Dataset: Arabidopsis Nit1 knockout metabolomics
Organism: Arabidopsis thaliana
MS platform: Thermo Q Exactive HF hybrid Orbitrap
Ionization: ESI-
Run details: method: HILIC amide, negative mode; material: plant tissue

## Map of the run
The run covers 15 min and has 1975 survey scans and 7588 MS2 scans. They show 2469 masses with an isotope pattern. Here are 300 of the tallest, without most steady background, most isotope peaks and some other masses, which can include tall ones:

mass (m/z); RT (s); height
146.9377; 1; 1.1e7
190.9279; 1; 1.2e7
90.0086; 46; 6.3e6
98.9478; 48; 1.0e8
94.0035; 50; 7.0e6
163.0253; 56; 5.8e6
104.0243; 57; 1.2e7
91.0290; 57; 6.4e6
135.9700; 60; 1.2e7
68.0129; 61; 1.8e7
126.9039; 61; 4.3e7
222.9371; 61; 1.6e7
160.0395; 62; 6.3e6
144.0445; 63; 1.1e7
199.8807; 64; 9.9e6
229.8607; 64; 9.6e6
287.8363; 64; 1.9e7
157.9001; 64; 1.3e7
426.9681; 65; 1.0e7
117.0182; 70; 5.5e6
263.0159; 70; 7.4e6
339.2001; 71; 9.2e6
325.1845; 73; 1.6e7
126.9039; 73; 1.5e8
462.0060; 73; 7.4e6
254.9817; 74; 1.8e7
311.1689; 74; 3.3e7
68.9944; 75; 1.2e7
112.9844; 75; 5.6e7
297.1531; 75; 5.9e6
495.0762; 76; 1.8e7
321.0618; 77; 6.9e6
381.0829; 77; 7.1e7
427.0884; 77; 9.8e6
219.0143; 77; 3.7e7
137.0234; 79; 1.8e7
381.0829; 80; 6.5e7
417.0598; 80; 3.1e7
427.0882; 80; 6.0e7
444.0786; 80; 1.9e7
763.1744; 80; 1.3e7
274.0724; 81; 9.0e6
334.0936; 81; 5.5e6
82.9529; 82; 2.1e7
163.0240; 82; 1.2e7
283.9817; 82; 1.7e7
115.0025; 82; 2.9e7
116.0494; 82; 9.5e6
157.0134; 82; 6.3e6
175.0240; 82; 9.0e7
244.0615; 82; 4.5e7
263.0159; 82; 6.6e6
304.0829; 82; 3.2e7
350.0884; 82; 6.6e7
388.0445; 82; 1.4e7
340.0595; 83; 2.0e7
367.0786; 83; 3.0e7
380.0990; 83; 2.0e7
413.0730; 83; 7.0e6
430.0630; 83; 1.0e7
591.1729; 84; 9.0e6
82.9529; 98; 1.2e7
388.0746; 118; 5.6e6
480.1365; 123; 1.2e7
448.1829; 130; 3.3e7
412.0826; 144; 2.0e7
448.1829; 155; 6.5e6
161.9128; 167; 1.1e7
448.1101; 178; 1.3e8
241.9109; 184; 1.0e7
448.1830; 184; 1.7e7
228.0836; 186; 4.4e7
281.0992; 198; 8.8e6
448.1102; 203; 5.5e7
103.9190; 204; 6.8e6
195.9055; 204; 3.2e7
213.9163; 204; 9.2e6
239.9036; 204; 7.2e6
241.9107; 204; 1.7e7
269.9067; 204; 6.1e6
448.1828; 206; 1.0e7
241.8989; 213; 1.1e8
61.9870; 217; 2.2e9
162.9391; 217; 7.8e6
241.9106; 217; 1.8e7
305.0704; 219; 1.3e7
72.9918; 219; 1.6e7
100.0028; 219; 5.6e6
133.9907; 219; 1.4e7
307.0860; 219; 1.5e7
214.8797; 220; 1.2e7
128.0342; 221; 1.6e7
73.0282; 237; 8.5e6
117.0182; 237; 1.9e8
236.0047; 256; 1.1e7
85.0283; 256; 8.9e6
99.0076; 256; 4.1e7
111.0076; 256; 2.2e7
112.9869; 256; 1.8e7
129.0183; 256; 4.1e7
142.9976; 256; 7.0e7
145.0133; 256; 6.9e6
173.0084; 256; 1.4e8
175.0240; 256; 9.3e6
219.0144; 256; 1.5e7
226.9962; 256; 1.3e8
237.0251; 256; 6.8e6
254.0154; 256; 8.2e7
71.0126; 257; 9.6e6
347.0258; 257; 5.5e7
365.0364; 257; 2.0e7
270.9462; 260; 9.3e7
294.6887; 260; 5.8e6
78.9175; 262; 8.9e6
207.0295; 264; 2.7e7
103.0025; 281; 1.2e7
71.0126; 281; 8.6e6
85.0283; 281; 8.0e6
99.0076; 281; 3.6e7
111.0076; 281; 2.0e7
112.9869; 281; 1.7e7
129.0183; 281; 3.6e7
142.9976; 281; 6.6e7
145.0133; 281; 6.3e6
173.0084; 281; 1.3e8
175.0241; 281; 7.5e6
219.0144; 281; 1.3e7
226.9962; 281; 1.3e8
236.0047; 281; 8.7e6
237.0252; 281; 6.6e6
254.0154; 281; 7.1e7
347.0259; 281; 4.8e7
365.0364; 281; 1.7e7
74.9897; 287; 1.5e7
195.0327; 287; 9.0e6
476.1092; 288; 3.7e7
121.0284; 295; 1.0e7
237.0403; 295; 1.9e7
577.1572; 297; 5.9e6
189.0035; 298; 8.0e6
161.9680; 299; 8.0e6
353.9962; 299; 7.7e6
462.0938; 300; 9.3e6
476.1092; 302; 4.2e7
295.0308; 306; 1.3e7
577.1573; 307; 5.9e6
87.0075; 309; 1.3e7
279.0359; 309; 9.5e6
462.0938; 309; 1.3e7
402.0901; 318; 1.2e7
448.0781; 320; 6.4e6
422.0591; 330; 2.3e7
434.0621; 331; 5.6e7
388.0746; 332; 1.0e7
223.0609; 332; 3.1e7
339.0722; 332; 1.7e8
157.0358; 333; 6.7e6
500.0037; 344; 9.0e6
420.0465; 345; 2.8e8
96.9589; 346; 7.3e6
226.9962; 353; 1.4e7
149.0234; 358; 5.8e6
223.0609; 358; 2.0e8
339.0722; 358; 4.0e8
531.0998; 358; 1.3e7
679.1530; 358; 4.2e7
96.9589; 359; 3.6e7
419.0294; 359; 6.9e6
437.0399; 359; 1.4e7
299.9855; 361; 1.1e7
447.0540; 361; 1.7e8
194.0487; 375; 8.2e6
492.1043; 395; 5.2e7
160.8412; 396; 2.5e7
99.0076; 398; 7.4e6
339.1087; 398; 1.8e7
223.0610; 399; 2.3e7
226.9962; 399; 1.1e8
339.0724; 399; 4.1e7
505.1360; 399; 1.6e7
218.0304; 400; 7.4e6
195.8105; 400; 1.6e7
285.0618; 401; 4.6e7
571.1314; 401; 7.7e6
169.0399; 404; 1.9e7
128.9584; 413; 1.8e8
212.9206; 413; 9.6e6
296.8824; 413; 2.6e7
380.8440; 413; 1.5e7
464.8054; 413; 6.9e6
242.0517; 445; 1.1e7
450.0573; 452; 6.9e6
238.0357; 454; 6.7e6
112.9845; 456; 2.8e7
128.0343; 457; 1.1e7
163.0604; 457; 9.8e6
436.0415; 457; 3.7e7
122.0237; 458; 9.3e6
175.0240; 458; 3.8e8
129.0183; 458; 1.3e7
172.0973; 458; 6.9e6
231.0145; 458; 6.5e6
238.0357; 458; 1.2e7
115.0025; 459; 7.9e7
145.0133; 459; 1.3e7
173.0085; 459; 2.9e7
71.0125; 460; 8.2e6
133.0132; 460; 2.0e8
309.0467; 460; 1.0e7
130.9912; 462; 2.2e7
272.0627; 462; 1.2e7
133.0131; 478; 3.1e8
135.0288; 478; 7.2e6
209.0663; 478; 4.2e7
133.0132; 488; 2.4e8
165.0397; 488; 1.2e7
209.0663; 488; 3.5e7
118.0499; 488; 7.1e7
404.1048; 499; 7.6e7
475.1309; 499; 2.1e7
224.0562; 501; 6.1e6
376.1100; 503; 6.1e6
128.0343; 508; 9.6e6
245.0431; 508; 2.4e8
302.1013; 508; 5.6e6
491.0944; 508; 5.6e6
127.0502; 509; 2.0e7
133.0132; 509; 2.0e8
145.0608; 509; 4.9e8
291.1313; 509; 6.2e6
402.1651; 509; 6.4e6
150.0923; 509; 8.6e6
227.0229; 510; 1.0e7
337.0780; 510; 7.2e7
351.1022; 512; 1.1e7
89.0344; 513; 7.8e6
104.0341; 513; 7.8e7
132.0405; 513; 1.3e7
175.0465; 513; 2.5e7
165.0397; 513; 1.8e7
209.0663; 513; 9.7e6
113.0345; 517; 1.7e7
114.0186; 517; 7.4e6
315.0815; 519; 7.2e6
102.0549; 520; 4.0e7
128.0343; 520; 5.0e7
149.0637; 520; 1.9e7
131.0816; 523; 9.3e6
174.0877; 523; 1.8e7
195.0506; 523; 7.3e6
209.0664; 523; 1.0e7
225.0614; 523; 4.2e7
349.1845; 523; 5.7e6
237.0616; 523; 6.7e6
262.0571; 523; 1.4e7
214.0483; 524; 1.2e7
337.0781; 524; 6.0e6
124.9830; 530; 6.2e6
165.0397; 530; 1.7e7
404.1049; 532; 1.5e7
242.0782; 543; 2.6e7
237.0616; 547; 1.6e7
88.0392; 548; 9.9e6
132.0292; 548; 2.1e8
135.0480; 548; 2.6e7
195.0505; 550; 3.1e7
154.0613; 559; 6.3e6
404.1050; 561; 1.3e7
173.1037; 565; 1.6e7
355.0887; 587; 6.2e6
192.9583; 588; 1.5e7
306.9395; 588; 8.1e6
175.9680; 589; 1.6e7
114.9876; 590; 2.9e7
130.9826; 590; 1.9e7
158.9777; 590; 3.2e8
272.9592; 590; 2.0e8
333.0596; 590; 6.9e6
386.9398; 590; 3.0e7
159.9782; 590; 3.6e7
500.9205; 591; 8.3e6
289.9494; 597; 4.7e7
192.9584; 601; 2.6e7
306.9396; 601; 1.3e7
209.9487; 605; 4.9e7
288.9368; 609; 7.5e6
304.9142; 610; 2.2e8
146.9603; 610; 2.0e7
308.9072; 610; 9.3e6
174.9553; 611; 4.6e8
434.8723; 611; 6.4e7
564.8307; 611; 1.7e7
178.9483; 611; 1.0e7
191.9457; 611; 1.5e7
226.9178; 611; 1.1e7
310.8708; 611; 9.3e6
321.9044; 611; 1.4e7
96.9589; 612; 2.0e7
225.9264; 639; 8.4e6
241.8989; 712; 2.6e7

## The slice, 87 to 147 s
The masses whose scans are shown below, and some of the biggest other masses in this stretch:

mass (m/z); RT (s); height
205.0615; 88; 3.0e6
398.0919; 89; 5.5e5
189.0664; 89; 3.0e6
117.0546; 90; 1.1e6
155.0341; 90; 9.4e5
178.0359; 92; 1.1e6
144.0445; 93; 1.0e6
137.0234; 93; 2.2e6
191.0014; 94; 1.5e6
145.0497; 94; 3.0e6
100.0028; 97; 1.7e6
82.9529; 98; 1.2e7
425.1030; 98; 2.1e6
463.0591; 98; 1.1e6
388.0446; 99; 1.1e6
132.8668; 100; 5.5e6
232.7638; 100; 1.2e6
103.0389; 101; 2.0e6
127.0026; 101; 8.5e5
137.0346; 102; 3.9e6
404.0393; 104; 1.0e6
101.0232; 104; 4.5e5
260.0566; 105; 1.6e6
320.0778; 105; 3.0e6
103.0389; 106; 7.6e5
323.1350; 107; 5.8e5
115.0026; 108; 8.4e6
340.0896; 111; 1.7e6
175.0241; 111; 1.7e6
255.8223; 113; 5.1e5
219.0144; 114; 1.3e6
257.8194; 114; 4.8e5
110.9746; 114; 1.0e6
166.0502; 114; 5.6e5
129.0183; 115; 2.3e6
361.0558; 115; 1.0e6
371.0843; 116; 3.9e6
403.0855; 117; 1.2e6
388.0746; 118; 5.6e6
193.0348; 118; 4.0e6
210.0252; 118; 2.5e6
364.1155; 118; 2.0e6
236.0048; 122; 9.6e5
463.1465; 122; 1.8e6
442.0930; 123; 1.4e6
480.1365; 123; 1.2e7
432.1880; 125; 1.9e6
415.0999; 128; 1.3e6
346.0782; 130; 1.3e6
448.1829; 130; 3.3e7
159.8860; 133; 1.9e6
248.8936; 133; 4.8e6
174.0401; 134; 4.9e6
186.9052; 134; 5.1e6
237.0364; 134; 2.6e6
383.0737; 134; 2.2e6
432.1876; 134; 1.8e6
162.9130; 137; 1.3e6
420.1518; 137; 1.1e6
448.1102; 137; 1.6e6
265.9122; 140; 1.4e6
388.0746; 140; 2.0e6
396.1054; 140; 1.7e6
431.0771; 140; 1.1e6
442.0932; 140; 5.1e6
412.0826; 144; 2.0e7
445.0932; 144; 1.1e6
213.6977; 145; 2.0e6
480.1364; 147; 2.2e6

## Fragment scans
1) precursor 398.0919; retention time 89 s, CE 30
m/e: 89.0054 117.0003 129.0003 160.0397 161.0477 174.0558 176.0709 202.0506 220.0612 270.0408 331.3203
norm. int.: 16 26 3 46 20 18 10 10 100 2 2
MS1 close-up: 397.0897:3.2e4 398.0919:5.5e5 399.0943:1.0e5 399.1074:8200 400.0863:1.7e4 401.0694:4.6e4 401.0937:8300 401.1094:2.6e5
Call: Tentative formulas, best first: C17H20NO8S- 0.82. Assuming C17H20NO8S-: peaks explained: 202.0506 C11H8NO3-, 176.0709 C10H10NO2-, 174.0558 C10H8NO2-, 160.0397 C9H6NO2-, 117.0003 C4H5O2S-, 89.0054 C3H5OS-.

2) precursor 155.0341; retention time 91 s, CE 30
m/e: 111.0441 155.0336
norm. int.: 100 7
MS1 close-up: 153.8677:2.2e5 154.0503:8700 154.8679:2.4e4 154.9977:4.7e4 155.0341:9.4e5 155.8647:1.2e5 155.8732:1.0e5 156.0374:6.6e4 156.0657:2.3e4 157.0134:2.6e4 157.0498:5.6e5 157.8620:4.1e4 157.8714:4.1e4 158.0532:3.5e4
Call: Ion formula probably C7H7O4-. Another ion of the same compound would help confirm this. (p = 0.85).
Peak formulas, by exact mass: 155.0336 C7H7O4- (precursor) | 111.0441 C6H7O2- (loss of CO2)

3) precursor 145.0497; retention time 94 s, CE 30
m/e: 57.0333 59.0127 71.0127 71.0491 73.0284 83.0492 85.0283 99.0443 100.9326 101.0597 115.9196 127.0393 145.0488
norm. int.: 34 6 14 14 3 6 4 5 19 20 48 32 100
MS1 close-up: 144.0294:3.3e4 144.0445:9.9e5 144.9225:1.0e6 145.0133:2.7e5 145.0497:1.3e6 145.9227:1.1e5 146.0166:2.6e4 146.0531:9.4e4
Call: Composition C6H9O4-; not identified further. (p = 0.99) The spectrum may be mixed.
Peak formulas, by exact mass: 145.0488 C6H9O4- (precursor) | 127.0393 C6H7O3- (loss of H2O) | 101.0597 C5H9O2- (loss of CO2) | 99.0443 C5H7O2- (loss of CH2O2) | 85.0283 C4H5O2- (loss of C2H4O2) | 83.0492 C5H7O- (loss of CH2O3) | 73.0284 C3H5O2- (loss of C3H4O2) | 71.0491 C4H7O- (loss of C2H2O3) | 71.0127 C3H3O2- (loss of C3H6O2) | 59.0127 C2H3O2- (loss of C4H6O2) | 57.0333 C3H5O- (loss of C3H4O3)

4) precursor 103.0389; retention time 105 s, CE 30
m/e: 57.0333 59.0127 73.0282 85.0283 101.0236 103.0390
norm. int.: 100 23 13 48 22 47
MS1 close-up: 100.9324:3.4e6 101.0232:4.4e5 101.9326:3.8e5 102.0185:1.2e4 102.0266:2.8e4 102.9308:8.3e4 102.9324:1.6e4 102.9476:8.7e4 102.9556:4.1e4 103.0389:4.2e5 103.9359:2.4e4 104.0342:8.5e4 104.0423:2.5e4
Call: Precursor loses H2O to 85.0283, CH2O to 73.0282, CH2O2 to 57.0333.

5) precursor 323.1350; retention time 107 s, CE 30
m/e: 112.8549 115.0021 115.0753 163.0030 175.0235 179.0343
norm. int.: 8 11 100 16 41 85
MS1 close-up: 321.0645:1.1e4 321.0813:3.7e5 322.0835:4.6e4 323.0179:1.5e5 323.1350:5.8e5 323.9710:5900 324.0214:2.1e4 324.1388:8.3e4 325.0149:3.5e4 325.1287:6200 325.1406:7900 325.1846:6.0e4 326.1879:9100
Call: Ion formula probably C13H23O9-. (p = 0.58).
Peak formulas, by exact mass: 175.0235 C6H7O6- | 115.0753 C6H11O2- | 115.0021 C4H3O4-

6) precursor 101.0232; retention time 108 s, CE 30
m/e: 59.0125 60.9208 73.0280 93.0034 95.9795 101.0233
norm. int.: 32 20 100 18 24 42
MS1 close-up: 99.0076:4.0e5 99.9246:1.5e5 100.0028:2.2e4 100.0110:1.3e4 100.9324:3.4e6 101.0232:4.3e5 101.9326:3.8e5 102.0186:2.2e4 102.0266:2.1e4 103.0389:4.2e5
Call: Precursor loses CO to 73.0280, C2H2O to 59.0125. The spectrum may be mixed.

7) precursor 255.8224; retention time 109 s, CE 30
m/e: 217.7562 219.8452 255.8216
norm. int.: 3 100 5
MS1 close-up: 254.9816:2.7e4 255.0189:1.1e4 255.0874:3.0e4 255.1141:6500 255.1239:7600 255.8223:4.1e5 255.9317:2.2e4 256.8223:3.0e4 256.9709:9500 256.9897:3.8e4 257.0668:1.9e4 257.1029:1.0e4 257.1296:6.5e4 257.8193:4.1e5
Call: Likely inorganic or metal-containing ion. A better scan would help confirm this. (p = 0.78)

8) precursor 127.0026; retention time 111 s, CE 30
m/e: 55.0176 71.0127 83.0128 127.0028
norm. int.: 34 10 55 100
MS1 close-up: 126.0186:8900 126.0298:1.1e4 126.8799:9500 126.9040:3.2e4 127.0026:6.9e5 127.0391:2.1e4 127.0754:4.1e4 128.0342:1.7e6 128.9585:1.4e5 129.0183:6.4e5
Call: C5H3O4-; most likely C5H4O4 as [M-H]-. No structure assigned. (p = 0.85).
Peak formulas, by exact mass: 127.0028 C5H3O4- (precursor) | 83.0128 C4H3O2- (loss of CO2) | 71.0127 C3H3O2- (loss of C2O2) | 55.0176 C3H3O- (loss of C2O3)
Ranked candidates for C5H4O4 [M-H]-: 3-formyl-4-oxobut-2-enoic acid, O=CC(C=O)=CC(=O)O 5% | 2-oxo-3H-furan-3-carboxylic acid, O=C(O)C1C=COC1=O 4% | 3,4-dihydroxy-5-methylidenefuran-2-one, C=C1OC(=O)C(O)=C1O 4% | 5-oxo-2H-furan-3-carboxylic acid, O=C1C=C(C(=O)O)CO1 3% | not listed 84%

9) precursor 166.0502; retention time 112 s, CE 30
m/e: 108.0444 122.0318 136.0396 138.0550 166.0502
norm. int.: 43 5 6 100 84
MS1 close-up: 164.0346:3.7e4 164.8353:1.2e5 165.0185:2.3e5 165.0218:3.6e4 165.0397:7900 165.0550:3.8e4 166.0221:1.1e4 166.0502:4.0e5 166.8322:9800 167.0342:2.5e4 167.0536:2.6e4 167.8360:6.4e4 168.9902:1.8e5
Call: Tentatively Pyridoxal, Cc1ncc(CO)c(C=O)c1O (C8H9NO3, [M-H]-). (p = 0.68). Likely class: Pyridines and derivatives.
Peak formulas, by exact mass: 166.0502 C8H8NO3- (precursor) | 138.0550 C7H8NO2- (loss of CO) | 136.0396 C7H6NO2- (loss of CH2O) | 108.0444 C6H6NO- (loss of C2H2O2)
Ranked candidates for C8H9NO3 [M-H]-: Pyridoxal, Cc1ncc(CO)c(C=O)c1O 68% | 6-methyl-1,3-dihydrofuro[3,4-c]pyridine-3,7-diol, Cc1ncc2c(c1O)COC2O 7% | 3-hydroxy-5-(hydroxymethyl)-4-methylpyridine-2-carbaldehyde, Cc1c(CO)cnc(C=O)c1O 4% | not listed 21%

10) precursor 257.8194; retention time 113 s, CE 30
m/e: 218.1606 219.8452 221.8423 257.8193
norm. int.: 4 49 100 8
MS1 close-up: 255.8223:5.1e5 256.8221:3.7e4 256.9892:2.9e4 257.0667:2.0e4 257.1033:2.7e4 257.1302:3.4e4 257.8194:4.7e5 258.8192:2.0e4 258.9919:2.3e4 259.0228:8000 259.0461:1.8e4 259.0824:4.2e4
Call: Likely inorganic or metal-containing ion. (p = 0.80)

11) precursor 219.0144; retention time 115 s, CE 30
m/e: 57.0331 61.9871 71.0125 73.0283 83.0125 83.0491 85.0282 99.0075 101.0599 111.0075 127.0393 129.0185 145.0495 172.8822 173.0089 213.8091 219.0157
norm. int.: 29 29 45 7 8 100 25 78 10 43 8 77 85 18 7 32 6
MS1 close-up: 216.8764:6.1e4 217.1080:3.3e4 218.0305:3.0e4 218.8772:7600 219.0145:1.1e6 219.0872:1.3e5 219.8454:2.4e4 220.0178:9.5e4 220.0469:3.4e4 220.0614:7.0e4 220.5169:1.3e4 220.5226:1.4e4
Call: Ion formula probably C7H7O8-. (p = 0.62).
Peak formulas, by exact mass: 173.0089 C6H5O6- (loss of CH2O2) | 129.0185 C5H5O4- (loss of C2H2O4) | 111.0075 C5H3O3- | 99.0075 C4H3O3- | 85.0282 C4H5O2- | 83.0125 C4H3O2- | 73.0283 C3H5O2- | 71.0125 C3H3O2- | 57.0331 C3H5O-

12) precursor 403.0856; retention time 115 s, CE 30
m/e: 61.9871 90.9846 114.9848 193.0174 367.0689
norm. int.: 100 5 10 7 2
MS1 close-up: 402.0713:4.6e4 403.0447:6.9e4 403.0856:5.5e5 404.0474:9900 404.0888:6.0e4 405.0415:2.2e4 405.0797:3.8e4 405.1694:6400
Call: Likely inorganic or metal-containing ion. (p = 0.80)

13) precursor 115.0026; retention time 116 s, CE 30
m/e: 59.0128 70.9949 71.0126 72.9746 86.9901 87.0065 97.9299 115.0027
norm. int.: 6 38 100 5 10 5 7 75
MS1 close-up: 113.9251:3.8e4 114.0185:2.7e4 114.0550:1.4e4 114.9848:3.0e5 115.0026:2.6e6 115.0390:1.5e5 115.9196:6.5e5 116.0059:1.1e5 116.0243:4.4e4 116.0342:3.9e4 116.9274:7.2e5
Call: C4H3O4-; most likely C4H4O4 as [M-H]-. No structure assigned. (p = 0.93).
Peak formulas, by exact mass: 115.0027 C4H3O4- (precursor) | 71.0126 C3H3O2- (loss of CO2) | 59.0128 C2H3O2- (loss of C2O2)
Ranked candidates for C4H4O4 [M-H]-: Fumaric acid, O=C(O)C=CC(=O)O 48% | not listed 52%

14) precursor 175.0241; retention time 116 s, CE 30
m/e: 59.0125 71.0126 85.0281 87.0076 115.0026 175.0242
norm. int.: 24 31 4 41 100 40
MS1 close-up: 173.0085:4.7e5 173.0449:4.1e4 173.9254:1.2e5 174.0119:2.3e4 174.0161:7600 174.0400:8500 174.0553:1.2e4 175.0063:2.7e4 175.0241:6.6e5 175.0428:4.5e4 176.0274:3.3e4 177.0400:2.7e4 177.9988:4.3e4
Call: Neutral formula C6H8O6 ([M-H]-); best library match Ascorbic acid, SMILES O=C1OC(C(O)CO)C(O)=C1O. Ambiguous: OCC(O)c1oc(O)c(O)c1O fits too.
Peak formulas, by exact mass: 175.0242 C6H7O6- (precursor) | 115.0026 C4H3O4- (loss of C2H4O2) | 87.0076 C3H3O3- (loss of C3H4O3) | 85.0281 C4H5O2- (loss of C2H2O4) | 71.0126 C3H3O2- | 59.0125 C2H3O2-

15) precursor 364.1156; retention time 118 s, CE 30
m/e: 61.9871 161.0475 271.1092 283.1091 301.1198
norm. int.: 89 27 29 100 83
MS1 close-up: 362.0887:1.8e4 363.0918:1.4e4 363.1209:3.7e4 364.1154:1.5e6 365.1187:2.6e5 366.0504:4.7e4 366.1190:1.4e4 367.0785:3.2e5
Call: Tentative formulas, best first: C14H23NO8P- 0.26.

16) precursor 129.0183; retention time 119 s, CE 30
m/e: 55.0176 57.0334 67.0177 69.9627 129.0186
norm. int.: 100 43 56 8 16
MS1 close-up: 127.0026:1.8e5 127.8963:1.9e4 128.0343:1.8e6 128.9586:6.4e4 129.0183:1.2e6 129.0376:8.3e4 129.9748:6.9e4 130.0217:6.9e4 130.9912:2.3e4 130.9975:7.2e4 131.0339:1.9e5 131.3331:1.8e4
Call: Composition C5H5O4-; not identified further. (p = 0.91).
Peak formulas, by exact mass: 129.0186 C5H5O4- (precursor) | 67.0177 C4H3O- (loss of CH2O3) | 57.0334 C3H5O- (loss of C2O3) | 55.0176 C3H3O- (loss of C2H2O3)

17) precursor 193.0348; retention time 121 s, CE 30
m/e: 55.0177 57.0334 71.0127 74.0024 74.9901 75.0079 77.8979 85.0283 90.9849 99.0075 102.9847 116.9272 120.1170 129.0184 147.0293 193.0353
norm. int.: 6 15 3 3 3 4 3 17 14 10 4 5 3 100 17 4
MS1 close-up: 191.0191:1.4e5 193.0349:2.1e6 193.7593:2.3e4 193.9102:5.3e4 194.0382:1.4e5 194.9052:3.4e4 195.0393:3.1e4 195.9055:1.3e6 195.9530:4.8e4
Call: Composition C6H9O7-; not identified further. (p = 0.99).
Peak formulas, by exact mass: 193.0353 C6H9O7- (precursor) | 147.0293 C5H7O5- (loss of CH2O2) | 129.0184 C5H5O4- (loss of CH2O2 + H2O) | 99.0075 C4H3O3- (loss of C2H6O4) | 85.0283 C4H5O2- | 57.0334 C3H5O- | 55.0177 C3H3O-

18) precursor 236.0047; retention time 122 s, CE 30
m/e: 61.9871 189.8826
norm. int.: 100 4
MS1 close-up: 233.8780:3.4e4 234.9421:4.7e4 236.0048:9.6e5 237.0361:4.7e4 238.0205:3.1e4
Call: Tentative formulas, best first: C6H6NO9- 0.44; C7H10NO4S2- 0.40.

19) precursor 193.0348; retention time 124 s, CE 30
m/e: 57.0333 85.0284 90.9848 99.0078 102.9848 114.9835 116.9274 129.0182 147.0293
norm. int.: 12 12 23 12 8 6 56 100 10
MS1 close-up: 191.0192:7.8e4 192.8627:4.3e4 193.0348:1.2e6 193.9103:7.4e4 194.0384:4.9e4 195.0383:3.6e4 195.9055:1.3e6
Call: Composition C6H9O7-; not identified further. (p = 0.99).
Peak formulas, by exact mass: 147.0293 C5H7O5- (loss of CH2O2) | 129.0182 C5H5O4- (loss of CH2O2 + H2O) | 99.0078 C4H3O3- (loss of C2H6O4) | 85.0284 C4H5O2- | 57.0333 C3H5O-

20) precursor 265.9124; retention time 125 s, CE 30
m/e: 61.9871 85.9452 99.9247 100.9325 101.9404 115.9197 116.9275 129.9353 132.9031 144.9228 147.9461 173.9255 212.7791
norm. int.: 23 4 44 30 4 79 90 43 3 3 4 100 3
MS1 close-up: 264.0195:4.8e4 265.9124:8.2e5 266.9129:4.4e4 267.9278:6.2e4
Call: Likely inorganic or metal-containing ion. (p = 0.80)

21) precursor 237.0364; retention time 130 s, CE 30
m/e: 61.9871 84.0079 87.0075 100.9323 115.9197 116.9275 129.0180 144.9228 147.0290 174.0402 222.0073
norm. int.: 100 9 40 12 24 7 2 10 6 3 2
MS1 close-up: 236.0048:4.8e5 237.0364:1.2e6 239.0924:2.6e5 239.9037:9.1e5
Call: Composition C6H9N2O8-; not identified further. (p = 0.96). Likely class: Organooxygen compounds.
Peak formulas, by exact mass: 147.0290 C5H7O5- (loss of CH2N2O3) | 87.0075 C3H3O3- | 84.0079 C3H2NO2-

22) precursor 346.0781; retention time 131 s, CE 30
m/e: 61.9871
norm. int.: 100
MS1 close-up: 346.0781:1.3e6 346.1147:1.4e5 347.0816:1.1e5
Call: Tentative formulas, best first: C13H16NO10- 0.71.

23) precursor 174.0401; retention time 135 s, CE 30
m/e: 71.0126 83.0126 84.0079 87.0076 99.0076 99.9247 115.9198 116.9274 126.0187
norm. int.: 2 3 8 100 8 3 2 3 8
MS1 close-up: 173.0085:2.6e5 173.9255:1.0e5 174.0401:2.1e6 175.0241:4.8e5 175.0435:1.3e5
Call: Ion formula probably C6H8NO5-. (p = 0.67).
Peak formulas, by exact mass: 126.0187 C5H4NO3- (loss of CH4O2) | 99.0076 C4H3O3- (loss of C2H5NO2) | 87.0076 C3H3O3- (loss of C3H5NO2) | 84.0079 C3H2NO2- (loss of C3H6O3)

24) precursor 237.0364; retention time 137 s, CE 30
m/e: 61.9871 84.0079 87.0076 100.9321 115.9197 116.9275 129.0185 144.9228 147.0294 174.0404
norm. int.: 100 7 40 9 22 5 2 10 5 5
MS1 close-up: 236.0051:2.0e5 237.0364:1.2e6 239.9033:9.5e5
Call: Composition C6H9N2O8-; not identified further. (p = 0.96). Likely class: Organooxygen compounds.
Peak formulas, by exact mass: 147.0294 C5H7O5- (loss of CH2N2O3) | 87.0076 C3H3O3- | 84.0079 C3H2NO2-

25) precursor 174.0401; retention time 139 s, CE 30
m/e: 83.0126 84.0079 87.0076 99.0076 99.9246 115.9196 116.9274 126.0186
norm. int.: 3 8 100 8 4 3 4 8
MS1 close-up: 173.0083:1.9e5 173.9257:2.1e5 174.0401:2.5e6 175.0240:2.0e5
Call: Ion formula probably C6H8NO5-. (p = 0.67).
Peak formulas, by exact mass: 126.0186 C5H4NO3- (loss of CH4O2) | 99.0076 C4H3O3- (loss of C2H5NO2) | 87.0076 C3H3O3- (loss of C3H5NO2) | 84.0079 C3H2NO2- (loss of C3H6O3)

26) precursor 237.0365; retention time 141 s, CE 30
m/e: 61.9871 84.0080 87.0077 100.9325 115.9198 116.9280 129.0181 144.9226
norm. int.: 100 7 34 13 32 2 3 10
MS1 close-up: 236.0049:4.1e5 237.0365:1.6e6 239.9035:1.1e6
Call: Composition C6H9N2O8-; not identified further. (p = 0.96). Likely class: Organooxygen compounds.
Peak formulas, by exact mass: 87.0077 C3H3O3- | 84.0080 C3H2NO2-

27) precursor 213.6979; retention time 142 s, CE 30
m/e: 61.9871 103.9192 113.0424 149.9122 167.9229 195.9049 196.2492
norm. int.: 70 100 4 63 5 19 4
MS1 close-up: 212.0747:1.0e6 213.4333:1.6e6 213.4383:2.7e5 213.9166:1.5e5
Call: Likely inorganic or metal-containing ion. (p = 0.80)

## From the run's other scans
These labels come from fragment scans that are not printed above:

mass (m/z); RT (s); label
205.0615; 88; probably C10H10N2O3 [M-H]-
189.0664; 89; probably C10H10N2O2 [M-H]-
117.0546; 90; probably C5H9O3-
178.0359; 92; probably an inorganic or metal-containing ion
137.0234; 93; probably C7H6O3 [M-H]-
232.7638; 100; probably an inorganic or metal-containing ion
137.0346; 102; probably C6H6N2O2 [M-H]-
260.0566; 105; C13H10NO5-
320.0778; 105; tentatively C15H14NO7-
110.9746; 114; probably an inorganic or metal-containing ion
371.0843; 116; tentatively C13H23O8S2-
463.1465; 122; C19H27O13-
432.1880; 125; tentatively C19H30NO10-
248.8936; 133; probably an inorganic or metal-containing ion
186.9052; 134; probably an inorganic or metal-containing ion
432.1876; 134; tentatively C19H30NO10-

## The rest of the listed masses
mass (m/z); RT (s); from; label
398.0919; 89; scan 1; unknown
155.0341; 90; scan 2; tentatively C7H7O4-
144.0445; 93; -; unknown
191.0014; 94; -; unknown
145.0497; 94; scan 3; C6H9O4- (the spectrum may be mixed)
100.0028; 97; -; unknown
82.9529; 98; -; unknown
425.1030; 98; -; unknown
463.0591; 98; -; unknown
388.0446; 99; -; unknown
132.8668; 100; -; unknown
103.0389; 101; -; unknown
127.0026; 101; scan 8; probably C5H4O4 [M-H]-
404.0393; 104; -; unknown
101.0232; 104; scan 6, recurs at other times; unknown (perhaps background, or a peak's tail)
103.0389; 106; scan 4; unknown
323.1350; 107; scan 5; tentatively C13H23O9-
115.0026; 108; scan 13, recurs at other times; probably C4H4O4 [M-H]- (perhaps background, or a peak's tail)
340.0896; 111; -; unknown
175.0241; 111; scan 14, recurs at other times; putatively Ascorbic acid or an isomer, C6H8O6 [M-H]- (perhaps background, or a peak's tail)
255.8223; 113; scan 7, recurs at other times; probably an inorganic or metal-containing ion (perhaps background, or a peak's tail)
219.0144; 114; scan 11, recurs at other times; tentatively C7H7O8- (perhaps background, or a peak's tail)
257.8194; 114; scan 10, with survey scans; probably an isotope peak of 255.8223
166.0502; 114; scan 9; tentatively Pyridoxal, C8H9NO3 [M-H]-
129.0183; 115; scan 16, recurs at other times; C5H5O4- (perhaps background, or a peak's tail)
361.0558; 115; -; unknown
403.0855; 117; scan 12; probably an inorganic or metal-containing ion
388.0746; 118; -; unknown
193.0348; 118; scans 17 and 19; C6H9O7-
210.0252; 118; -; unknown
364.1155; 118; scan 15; unknown
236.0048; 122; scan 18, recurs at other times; unknown (perhaps background, or a peak's tail)
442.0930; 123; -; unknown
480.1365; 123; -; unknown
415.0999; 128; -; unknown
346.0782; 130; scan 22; unknown
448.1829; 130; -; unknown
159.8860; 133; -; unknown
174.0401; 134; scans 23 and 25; tentatively C6H8NO5-
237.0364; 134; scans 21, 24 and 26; C6H9N2O8-
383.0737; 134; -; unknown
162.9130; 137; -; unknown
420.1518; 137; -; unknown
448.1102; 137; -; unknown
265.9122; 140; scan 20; probably an inorganic or metal-containing ion
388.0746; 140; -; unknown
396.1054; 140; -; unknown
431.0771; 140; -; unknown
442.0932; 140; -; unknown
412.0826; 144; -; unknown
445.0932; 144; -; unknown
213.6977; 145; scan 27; probably an inorganic or metal-containing ion
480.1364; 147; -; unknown